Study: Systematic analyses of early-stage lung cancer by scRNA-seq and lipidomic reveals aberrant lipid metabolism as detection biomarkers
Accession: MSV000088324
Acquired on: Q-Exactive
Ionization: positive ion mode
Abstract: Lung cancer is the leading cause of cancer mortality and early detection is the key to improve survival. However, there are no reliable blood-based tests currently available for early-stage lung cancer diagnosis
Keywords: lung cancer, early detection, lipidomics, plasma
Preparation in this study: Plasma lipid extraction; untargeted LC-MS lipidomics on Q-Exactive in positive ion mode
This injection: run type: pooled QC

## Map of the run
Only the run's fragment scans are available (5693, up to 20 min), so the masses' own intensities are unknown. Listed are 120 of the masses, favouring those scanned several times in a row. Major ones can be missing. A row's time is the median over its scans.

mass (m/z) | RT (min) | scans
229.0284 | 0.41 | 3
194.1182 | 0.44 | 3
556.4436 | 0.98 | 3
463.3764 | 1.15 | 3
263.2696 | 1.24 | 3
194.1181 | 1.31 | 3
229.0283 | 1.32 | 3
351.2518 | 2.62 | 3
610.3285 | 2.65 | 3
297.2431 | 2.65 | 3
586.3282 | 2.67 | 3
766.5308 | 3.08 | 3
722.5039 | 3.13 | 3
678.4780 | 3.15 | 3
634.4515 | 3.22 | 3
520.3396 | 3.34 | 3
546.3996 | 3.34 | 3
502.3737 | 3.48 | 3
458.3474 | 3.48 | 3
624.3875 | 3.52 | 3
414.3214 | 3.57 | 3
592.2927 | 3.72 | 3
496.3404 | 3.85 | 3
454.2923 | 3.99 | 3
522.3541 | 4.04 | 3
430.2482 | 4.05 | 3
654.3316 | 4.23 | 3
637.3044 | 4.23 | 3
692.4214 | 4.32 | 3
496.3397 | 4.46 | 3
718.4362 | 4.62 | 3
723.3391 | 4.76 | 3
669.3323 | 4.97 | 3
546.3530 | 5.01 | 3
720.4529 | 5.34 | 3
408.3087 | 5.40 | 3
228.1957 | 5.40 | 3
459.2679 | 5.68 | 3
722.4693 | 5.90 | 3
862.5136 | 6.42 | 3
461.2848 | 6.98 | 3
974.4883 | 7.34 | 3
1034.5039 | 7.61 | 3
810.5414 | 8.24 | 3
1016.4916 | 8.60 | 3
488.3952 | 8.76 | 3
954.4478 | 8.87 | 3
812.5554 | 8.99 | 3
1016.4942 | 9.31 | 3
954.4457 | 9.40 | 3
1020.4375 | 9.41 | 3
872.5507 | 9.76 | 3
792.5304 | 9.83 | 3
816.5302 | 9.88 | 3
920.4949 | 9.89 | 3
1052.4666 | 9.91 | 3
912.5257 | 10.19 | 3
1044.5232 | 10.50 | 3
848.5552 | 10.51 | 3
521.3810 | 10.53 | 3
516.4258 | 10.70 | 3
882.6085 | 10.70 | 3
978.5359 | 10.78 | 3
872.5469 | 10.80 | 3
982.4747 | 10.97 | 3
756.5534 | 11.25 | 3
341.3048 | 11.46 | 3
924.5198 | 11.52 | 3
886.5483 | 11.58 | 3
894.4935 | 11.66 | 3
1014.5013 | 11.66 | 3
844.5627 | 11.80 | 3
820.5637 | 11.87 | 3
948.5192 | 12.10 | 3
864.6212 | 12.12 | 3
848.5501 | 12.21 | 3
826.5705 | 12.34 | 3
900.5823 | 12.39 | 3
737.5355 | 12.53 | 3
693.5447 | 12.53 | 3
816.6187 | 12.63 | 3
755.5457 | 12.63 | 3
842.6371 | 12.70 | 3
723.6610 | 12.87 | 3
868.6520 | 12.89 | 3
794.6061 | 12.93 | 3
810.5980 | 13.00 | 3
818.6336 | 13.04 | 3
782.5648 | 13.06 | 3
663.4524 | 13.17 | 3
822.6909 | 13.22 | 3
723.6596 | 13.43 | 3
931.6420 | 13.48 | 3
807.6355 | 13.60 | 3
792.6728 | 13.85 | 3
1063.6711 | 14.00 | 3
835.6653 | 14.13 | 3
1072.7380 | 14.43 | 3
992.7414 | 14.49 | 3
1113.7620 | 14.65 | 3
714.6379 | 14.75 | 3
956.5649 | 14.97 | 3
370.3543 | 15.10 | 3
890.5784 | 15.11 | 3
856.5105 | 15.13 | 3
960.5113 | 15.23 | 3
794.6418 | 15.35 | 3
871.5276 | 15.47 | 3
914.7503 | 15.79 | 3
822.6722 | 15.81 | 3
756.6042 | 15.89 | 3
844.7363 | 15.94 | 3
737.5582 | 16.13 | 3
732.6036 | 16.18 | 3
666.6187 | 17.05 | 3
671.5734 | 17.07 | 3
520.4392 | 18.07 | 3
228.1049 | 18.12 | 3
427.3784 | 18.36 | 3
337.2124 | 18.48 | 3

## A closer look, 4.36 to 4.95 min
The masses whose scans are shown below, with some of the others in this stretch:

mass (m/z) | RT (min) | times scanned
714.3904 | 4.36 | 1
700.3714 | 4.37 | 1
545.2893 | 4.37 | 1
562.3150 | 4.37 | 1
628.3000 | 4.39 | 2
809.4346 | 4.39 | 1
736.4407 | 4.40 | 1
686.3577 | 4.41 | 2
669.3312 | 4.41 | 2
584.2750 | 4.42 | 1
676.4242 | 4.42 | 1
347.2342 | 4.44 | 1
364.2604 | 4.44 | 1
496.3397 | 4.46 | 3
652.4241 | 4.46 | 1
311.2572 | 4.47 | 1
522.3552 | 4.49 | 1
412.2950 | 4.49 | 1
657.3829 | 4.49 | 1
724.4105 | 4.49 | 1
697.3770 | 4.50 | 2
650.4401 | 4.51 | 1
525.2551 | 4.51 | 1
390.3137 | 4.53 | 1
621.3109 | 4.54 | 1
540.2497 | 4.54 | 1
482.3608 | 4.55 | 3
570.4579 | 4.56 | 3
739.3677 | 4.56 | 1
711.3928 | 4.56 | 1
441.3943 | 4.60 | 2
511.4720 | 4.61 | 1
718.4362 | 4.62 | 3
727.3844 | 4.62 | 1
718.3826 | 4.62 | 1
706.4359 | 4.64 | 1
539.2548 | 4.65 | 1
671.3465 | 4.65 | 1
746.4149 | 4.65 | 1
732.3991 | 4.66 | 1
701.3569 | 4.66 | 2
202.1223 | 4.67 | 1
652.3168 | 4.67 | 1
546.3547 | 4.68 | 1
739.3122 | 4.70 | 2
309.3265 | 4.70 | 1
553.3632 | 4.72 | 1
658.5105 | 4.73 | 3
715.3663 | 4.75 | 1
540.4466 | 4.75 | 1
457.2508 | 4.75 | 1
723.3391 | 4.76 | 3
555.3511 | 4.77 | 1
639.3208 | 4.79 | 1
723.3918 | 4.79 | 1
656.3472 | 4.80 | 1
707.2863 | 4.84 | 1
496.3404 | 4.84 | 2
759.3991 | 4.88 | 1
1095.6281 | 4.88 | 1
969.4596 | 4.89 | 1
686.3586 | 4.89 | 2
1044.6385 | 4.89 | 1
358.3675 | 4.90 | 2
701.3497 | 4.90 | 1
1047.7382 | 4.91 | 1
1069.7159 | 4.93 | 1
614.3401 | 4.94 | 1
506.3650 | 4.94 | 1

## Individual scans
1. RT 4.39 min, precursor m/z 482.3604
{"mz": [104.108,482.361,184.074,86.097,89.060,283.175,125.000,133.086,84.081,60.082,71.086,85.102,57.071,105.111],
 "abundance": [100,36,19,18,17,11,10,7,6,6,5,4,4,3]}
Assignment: C24H52NO6P, [M+H]+: LPC O-16:0 or an isomer (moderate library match). The spectrum gives chain length, not branching or attachment site.
Annotated peaks: 57.071: C4H9+; 60.082: C3H10N+; 71.086: C5H11+; 85.102: C6H13+; 86.097: C5H12N+; 104.108: C5H14NO+; 125.000: C2H6O4P+; 482.361: C24H53NO6P+ (precursor)

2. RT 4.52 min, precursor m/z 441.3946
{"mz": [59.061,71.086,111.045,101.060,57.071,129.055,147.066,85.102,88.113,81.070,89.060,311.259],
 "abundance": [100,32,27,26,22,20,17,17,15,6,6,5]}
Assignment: Ion C27H53O4+, likely [M+H]+ of C27H52O4; structure open. Confidence 0.89.
Possible structures for C27H52O4 [M+H]+ (probability): CCCCCCCCCCCCCOC(=O)CCCCC(=O)OCCCCCCCC (in silico), p=0.14; not listed, p=0.86
Annotated peaks: 57.071: C4H9+; 71.086: C5H11+; 81.070: C6H9+; 85.102: C6H13+; 101.060: C5H9O2+; 111.045: C6H7O2+; 129.055: C6H9O3+; 147.066: C6H11O4+; 311.259: C19H35O3+

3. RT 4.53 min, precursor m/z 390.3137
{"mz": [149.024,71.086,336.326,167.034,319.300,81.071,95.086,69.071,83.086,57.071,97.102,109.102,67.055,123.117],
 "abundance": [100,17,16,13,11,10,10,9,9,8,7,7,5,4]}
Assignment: Low-mass fragments fit 109.102 C8H13+, 97.102 C7H13+, 95.086 C7H11+, 83.086 C6H11+, 81.071 C6H9+, 71.086 C5H11+, 69.071 C5H9+, 57.071 C4H9+. Candidate ion formulas, none certain: C21H45NO3P+, score 0.08. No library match.

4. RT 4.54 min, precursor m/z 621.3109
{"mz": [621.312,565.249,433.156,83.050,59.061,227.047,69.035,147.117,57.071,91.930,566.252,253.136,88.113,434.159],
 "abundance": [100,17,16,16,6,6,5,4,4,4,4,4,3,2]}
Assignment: Best ion formula, uncertain: C33H51O7P2+. Confidence 0.58.
Annotated peaks: 57.071: C4H9+; 83.050: C5H7O+; 147.117: C11H15+; 227.047: C10H12O4P+; 433.156: C19H31O7P2+; 565.249: C29H43O7P2+; 621.312: C33H51O7P2+ (precursor)

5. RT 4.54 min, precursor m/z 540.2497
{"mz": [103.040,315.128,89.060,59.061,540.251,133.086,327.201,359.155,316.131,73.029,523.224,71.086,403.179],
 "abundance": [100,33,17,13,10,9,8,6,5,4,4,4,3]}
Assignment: Best ion formula, uncertain: C25H44Cl2NO7+. Confidence 0.64.
Annotated peaks: 73.029: C3H5O2+; 103.040: C4H7O3+; 315.128: C17H25Cl2O+; 359.155: C19H29Cl2O2+; 540.251: C25H44Cl2NO7+ (precursor)

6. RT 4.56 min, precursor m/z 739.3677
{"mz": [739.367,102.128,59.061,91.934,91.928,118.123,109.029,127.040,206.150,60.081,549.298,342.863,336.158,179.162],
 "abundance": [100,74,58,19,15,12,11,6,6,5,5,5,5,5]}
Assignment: Low-mass fragments fit 118.123 C6H16NO+, 102.128 C6H16N+, 60.081 C3H10N+, 59.061 C2H7N2+. Formula: undetermined. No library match.

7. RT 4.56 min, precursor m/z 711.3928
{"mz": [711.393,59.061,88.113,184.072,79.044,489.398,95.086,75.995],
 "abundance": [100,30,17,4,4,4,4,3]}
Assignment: Ion formula C35H60NaO13+; adduct and structure open. This ion alone may not settle the call.

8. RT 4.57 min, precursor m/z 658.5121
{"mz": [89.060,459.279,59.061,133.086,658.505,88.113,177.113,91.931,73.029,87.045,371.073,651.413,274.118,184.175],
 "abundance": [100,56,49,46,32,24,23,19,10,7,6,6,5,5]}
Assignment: Best ion formula, uncertain: C33H72NO11+. Confidence 0.72.
Annotated peaks: 73.029: C3H5O2+; 87.045: C4H7O2+; 89.060: C4H9O2+; 133.086: C6H13O3+; 177.113: C8H17O4+

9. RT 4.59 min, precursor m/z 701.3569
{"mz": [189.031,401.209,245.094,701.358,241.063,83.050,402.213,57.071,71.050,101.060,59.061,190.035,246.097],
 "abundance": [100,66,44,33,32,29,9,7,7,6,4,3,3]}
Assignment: Best ion formula, uncertain: C35H59O10P2+. Confidence 0.75.
Annotated peaks: 57.071: C4H9+; 71.050: C4H7O+; 83.050: C5H7O+; 101.060: C5H9O2+; 189.031: C7H10O4P+; 241.063: C11H14O4P+; 245.094: C11H18O4P+; 401.209: C20H34O6P+; 701.358: C35H59O10P2+ (precursor)

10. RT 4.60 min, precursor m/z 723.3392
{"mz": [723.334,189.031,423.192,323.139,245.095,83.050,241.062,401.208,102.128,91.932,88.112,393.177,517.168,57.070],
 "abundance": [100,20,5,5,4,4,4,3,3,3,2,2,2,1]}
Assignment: Low-mass fragments fit 102.128 C6H16N+, 88.112 C5H14N+, 83.050 C5H7O+, 57.070 C4H9+. Formula: undetermined. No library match.

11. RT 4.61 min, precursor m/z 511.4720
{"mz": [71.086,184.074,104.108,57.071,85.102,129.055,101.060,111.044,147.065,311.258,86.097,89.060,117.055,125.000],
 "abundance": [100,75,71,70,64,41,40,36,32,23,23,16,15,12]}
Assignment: Low-mass fragments fit 117.055 C5H9O3+, 104.108 C5H14NO+, 89.060 C4H9O2+, 86.097 C5H12N+, 85.102 C6H13+, 71.086 C5H11+, 57.071 C4H9+. Often a marker: 104.108 (choline), 89.060 (polyethylene glycol unit); isomers are possible. Formula: undetermined. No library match.

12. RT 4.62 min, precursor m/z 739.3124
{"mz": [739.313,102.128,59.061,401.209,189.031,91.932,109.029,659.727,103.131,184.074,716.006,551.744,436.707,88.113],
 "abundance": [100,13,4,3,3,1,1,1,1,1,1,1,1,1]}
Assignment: Best ion formula, uncertain: C35H58KO10P2+. This ion alone may not settle the call.

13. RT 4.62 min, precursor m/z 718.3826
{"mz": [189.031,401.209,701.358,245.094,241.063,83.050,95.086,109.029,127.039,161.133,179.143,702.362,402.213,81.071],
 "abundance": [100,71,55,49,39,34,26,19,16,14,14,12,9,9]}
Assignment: Ion C35H62NO10P2+, likely [M+NH4]+ of C35H58O10P2; structure open. Confidence 0.72.
Possible structures for C35H58O10P2 [M+NH4]+ (probability): COP(=O)(OCC(CO)(CO)COP(=O)(OC)Oc1ccc(C(C)(C)C)cc1C(C)(C)C)Oc1ccc(C(C)(C)C)cc1C(C)(C)C (in silico), p=0.13; not listed, p=0.87
Annotated peaks: 81.071: C6H9+; 83.050: C5H7O+; 95.086: C7H11+; 109.029: C6H5O2+; 127.039: C6H7O3+; 161.133: C12H17+; 179.143: C12H19O+; 189.031: C7H10O4P+; 241.063: C11H14O4P+; 245.094: C11H18O4P+; 401.209: C20H34O6P+; 701.358: C35H59O10P2+

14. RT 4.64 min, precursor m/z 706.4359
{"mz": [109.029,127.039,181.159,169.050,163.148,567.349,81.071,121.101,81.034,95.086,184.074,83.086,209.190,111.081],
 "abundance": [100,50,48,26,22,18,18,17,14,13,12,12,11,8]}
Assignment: Ion C35H64NO13+, likely [M+NH4]+ of C35H60O13; structure open. Confidence 0.98.
Annotated peaks: 81.034: C5H5O+; 81.071: C6H9+; 83.086: C6H11+; 95.086: C7H11+; 109.029: C6H5O2+; 111.081: C7H11O+; 121.101: C9H13+; 127.039: C6H7O3+; 163.148: C12H19+; 169.050: C8H9O4+; 181.159: C12H21O+; 209.190: C14H25O+

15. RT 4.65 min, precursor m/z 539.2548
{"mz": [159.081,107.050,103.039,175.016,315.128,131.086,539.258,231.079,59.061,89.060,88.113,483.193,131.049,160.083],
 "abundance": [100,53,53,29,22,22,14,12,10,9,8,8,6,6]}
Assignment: Low-mass fragments fit 131.086 C10H11+, 103.039 C4H7O3+, 89.060 C4H9O2+, 88.113 C5H14N+, 59.061 C2H7N2+. Candidate ion formulas, none certain: C21H39N4O12+, score 0.08. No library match.

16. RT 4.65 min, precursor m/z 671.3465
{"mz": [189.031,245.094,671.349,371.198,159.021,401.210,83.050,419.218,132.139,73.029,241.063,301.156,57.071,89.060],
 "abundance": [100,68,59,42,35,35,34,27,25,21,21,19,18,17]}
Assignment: Low-mass fragments fit 132.139 C7H18NO+, 89.060 C4H9O2+, 83.050 C5H7O+, 73.029 C3H5O2+, 57.071 C4H9+. Often a marker: 89.060 (polyethylene glycol unit); isomers are possible. Formula: undetermined. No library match.

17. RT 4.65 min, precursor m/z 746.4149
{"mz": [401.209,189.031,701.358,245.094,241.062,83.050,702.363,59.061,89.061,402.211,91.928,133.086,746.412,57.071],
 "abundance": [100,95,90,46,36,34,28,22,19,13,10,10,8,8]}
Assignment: Neutral losses: C2H7N to 701.358. Low-mass fragments fit 89.061 C4H9O2+, 83.050 C5H7O+, 59.061 C2H7N2+, 57.071 C4H9+. Often a marker: 89.061 (polyethylene glycol unit); isomers are possible. Formula: undetermined. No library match.

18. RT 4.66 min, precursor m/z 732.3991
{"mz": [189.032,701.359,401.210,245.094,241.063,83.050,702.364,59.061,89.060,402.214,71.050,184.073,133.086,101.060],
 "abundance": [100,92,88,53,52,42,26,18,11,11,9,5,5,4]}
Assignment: Neutral losses: CH5N to 701.359. Low-mass fragments fit 89.060 C4H9O2+, 83.050 C5H7O+, 71.050 C4H7O+, 59.061 C2H7N2+. Formula: undetermined. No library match.

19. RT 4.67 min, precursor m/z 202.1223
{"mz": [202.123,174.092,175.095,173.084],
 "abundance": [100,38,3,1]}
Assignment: Tentatively 6-ethoxy-2,4-dimethylquinoline, CCOc1ccc2nc(C)cc(C)c2c1 (C13H15NO, [M+H]+). Confidence 0.66.
Possible structures for C13H15NO [M+H]+ (probability): 6-ethoxy-2,4-dimethylquinoline, CCOc1ccc2nc(C)cc(C)c2c1, p=0.66; not listed, p=0.34
Annotated peaks: 174.092: C11H12NO+; 202.123: C13H16NO+ (precursor)

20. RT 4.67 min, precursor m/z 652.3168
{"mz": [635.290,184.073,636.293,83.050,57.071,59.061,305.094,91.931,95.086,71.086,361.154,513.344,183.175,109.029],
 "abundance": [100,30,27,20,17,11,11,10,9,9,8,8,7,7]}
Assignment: Low-mass fragments fit 95.086 C7H11+, 83.050 C5H7O+, 71.086 C5H11+, 59.061 C2H7N2+, 57.071 C4H9+. Candidate ion formulas, none certain: C34H46N5O6S+, score 0.21. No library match.

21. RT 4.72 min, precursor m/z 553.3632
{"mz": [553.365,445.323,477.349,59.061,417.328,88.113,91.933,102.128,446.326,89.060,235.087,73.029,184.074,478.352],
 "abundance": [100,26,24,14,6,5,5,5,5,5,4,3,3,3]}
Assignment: Low-mass fragments fit 102.128 C6H16N+, 89.060 C4H9O2+, 88.113 C5H14N+, 73.029 C3H5O2+, 59.061 C2H7N2+. Often a marker: 89.060 (polyethylene glycol unit); isomers are possible. Candidate ion formulas, none certain: C33H49N2O5+, score 0.20. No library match.

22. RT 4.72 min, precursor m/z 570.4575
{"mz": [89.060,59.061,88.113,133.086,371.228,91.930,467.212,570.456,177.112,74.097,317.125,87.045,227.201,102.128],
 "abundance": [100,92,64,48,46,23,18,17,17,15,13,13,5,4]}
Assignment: Best ion formula, uncertain: C29H64NO9+. The call may need more than this one scan. Confidence 0.82.
Annotated peaks: 87.045: C4H7O2+; 89.060: C4H9O2+; 133.086: C6H13O3+; 177.112: C8H17O4+; 227.201: C14H27O2+; 371.228: C16H35O9+; 570.456: C29H64NO9+ (precursor)

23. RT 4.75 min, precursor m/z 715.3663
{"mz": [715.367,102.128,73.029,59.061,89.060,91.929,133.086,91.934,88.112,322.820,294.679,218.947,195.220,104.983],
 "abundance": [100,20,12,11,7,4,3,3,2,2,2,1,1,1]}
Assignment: Low-mass fragments fit 102.128 C6H16N+, 89.060 C4H9O2+, 88.112 C5H14N+, 73.029 C3H5O2+, 59.061 C2H7N2+. Often a marker: 89.060 (polyethylene glycol unit); isomers are possible. Formula: undetermined. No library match.

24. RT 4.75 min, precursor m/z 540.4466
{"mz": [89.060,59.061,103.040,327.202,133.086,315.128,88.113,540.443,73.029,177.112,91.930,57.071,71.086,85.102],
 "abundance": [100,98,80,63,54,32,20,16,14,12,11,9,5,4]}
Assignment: Ion C28H62NO8+, likely [M+NH4]+ of C28H58O8; structure open. Confidence 0.76.
Possible structures for C28H58O8 [M+NH4]+ (probability): CCCCCCCCCCCCCCOCCOCCOCCOCCOCCOCCOCCO, p=0.38; CCCCCCCCCCCCC(C)OCCOCCOCCOCCOCCOCCOCCO (in silico), p=0.03; not listed, p=0.59
Annotated peaks: 57.071: C4H9+; 71.086: C5H11+; 73.029: C3H5O2+; 85.102: C6H13+; 103.040: C4H7O3+; 327.202: C14H31O8+

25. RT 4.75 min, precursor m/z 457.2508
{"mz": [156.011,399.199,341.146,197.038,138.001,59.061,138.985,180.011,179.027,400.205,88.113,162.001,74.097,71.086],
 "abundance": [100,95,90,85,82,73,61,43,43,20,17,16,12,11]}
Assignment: Low-mass fragments fit 88.113 C5H14N+, 74.097 C4H12N+, 71.086 C5H11+, 59.061 C2H7N2+. Candidate ion formulas, none certain: C26H37N2O3S+, score 0.12. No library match.

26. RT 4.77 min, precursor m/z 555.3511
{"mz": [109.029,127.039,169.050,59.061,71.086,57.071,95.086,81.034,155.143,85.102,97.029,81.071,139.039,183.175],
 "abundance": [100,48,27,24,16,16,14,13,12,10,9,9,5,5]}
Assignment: Best ion formula, uncertain: C30H51O9+. Confidence 0.59.
Annotated peaks: 57.071: C4H9+; 71.086: C5H11+; 81.034: C5H5O+; 81.071: C6H9+; 85.102: C6H13+; 95.086: C7H11+; 97.029: C5H5O2+; 109.029: C6H5O2+; 127.039: C6H7O3+; 139.039: C7H7O3+; 155.143: C10H19O+; 169.050: C8H9O4+; 183.175: C12H23O+

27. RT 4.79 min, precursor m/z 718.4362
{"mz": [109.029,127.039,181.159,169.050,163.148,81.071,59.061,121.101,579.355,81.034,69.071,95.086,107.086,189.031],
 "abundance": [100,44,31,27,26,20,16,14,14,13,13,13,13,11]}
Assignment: Low-mass fragments fit 163.148 C12H19+, 121.101 C9H13+, 107.086 C8H11+, 95.086 C7H11+, 81.071 C6H9+, 81.034 C5H5O+, 69.071 C5H9+, 59.061 C2H7N2+. Formula: undetermined. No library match.

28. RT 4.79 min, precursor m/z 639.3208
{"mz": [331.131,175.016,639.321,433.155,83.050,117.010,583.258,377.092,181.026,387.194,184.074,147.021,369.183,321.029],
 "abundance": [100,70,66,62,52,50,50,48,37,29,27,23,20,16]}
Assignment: Neutral losses: C4H8 to 583.258. Low-mass fragments fit 83.050 C5H7O+. Candidate ion formulas, none certain: C33H53O8P2+, score 0.09. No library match.

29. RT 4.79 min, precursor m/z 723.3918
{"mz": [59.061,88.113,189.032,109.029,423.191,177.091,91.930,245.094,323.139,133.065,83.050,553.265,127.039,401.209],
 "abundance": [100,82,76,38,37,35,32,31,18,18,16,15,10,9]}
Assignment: Low-mass fragments fit 88.113 C5H14N+, 83.050 C5H7O+, 59.061 C2H7N2+. Formula: undetermined. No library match.

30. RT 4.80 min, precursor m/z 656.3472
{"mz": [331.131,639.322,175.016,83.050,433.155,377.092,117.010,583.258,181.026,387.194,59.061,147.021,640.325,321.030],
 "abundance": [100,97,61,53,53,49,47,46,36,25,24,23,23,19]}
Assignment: Neutral losses: NH3 to 639.322. Low-mass fragments fit 83.050 C5H7O+, 59.061 C2H7N2+. Formula: undetermined. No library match.

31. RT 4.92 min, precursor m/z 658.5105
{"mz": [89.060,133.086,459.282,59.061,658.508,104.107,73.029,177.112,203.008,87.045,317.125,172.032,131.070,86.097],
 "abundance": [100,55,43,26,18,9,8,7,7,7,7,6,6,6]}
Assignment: Best ion formula, uncertain: C33H72NO11+. Confidence 0.72. Likely class: Organooxygen compounds.
Possible structures for C33H68O11 [M+NH4]+ (probability): C13-Alcohol-10-ethoxylate, CCCCCCCCCCCCCOCCOCCOCCOCCOCCOCCOCCOCCOCCOCCO, p=0.22; CCCCCCCCCCCC(C)OCCOCCOCCOCCOCCOCCOCCOCCOCCOCCO, p=0.16; not listed, p=0.62
Annotated peaks: 73.029: C3H5O2+; 87.045: C4H7O2+; 89.060: C4H9O2+; 131.070: C6H11O3+; 133.086: C6H13O3+; 177.112: C8H17O4+; 459.282: C20H43O11+; 658.508: C33H72NO11+ (precursor)

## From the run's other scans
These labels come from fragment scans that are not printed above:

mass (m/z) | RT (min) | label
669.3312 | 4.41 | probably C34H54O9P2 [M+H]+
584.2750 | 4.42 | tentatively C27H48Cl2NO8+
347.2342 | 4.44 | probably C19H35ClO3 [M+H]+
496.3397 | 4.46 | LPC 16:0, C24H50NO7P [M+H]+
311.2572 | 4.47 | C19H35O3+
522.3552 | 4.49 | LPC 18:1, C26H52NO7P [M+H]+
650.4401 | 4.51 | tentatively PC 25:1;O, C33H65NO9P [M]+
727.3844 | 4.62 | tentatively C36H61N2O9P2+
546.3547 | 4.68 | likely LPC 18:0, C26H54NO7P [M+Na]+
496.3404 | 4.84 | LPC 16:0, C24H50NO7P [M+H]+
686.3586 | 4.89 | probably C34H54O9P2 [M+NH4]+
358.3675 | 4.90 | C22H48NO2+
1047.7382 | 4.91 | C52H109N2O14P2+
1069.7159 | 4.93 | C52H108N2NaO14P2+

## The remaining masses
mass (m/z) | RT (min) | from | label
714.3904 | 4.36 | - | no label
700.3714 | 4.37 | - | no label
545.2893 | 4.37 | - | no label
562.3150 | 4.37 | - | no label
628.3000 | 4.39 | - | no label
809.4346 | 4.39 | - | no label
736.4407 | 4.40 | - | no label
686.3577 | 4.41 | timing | probably [M+NH4]+ of the molecule that gives 669.3312 (C34H54O9P2)
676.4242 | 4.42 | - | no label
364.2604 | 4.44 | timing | probably [M+NH4]+ of the molecule that gives 347.2342 (C19H35ClO3)
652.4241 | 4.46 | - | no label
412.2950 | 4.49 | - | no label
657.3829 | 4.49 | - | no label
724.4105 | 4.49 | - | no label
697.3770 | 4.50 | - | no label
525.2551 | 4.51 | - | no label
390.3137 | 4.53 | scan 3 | no label
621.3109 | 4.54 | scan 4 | tentatively C33H51O7P2+
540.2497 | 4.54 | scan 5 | tentatively C25H44Cl2NO7+
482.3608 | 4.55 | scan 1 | tentatively LPC O-16:0 or an isomer, C24H52NO6P [M+H]+
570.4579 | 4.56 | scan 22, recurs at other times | tentatively C29H64NO9+ (perhaps background, or a peak's tail)
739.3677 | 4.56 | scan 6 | no label
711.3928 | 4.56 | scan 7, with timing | probably [M+Na]+ of the molecule that gives 706.4359 (C35H60O13)
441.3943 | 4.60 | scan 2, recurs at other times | probably C27H52O4 [M+H]+ (perhaps background, or a peak's tail)
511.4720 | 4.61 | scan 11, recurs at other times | no label (perhaps background, or a peak's tail)
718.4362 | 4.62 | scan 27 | no label
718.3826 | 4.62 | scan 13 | probably C35H58O10P2 [M+NH4]+
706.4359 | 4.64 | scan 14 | probably C35H60O13 [M+NH4]+
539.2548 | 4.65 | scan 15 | no label
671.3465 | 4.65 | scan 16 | no label
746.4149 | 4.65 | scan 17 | no label
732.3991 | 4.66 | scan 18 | no label
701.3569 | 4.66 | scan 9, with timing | probably [M+H]+ of the molecule that gives 718.3826 (C35H58O10P2)
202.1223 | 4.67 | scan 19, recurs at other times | tentatively 6-ethoxy-2,4-dimethylquinoline, C13H15NO [M+H]+ (perhaps background, or a peak's tail)
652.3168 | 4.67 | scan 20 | no label
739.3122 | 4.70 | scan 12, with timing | probably [M+K]+ of the molecule that gives 718.3826 (C35H58O10P2)
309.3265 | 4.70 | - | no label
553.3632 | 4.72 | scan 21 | no label
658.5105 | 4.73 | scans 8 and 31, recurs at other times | tentatively C33H72NO11+ (perhaps background, or a peak's tail)
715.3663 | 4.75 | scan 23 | no label
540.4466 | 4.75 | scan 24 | probably C28H58O8 [M+NH4]+
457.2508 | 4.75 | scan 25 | no label
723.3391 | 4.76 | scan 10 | no label
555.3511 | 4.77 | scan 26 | tentatively C30H51O9+
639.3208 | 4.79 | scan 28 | no label
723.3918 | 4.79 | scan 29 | no label
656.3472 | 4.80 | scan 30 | no label
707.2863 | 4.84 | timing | probably [M+K]+ of the molecule that gives 686.3586 (C34H54O9P2)
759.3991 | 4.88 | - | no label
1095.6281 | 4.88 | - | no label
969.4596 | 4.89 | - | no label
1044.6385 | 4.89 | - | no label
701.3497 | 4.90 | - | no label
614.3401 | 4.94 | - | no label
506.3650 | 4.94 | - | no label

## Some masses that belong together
- At 4.41 min, 2 masses probably come from one molecule, C34H54O9P2: 669.3312 [M+H]+ and 686.3577 [M+NH4]+.
- At 4.44 min, 2 masses probably come from one molecule, C19H35ClO3: 347.2342 [M+H]+ and 364.2604 [M+NH4]+.
- At 4.62 min, 3 masses probably come from one molecule, C35H58O10P2: 718.3826 [M+NH4]+, 701.3569 [M+H]+ and 739.3122 [M+K]+.
- At 4.64 min, 2 masses probably come from one molecule, C35H60O13: 706.4359 [M+NH4]+ and 711.3928 [M+Na]+.
- At 4.89 min, 2 masses probably come from one molecule, C34H54O9P2: 686.3586 [M+NH4]+ and 707.2863 [M+K]+.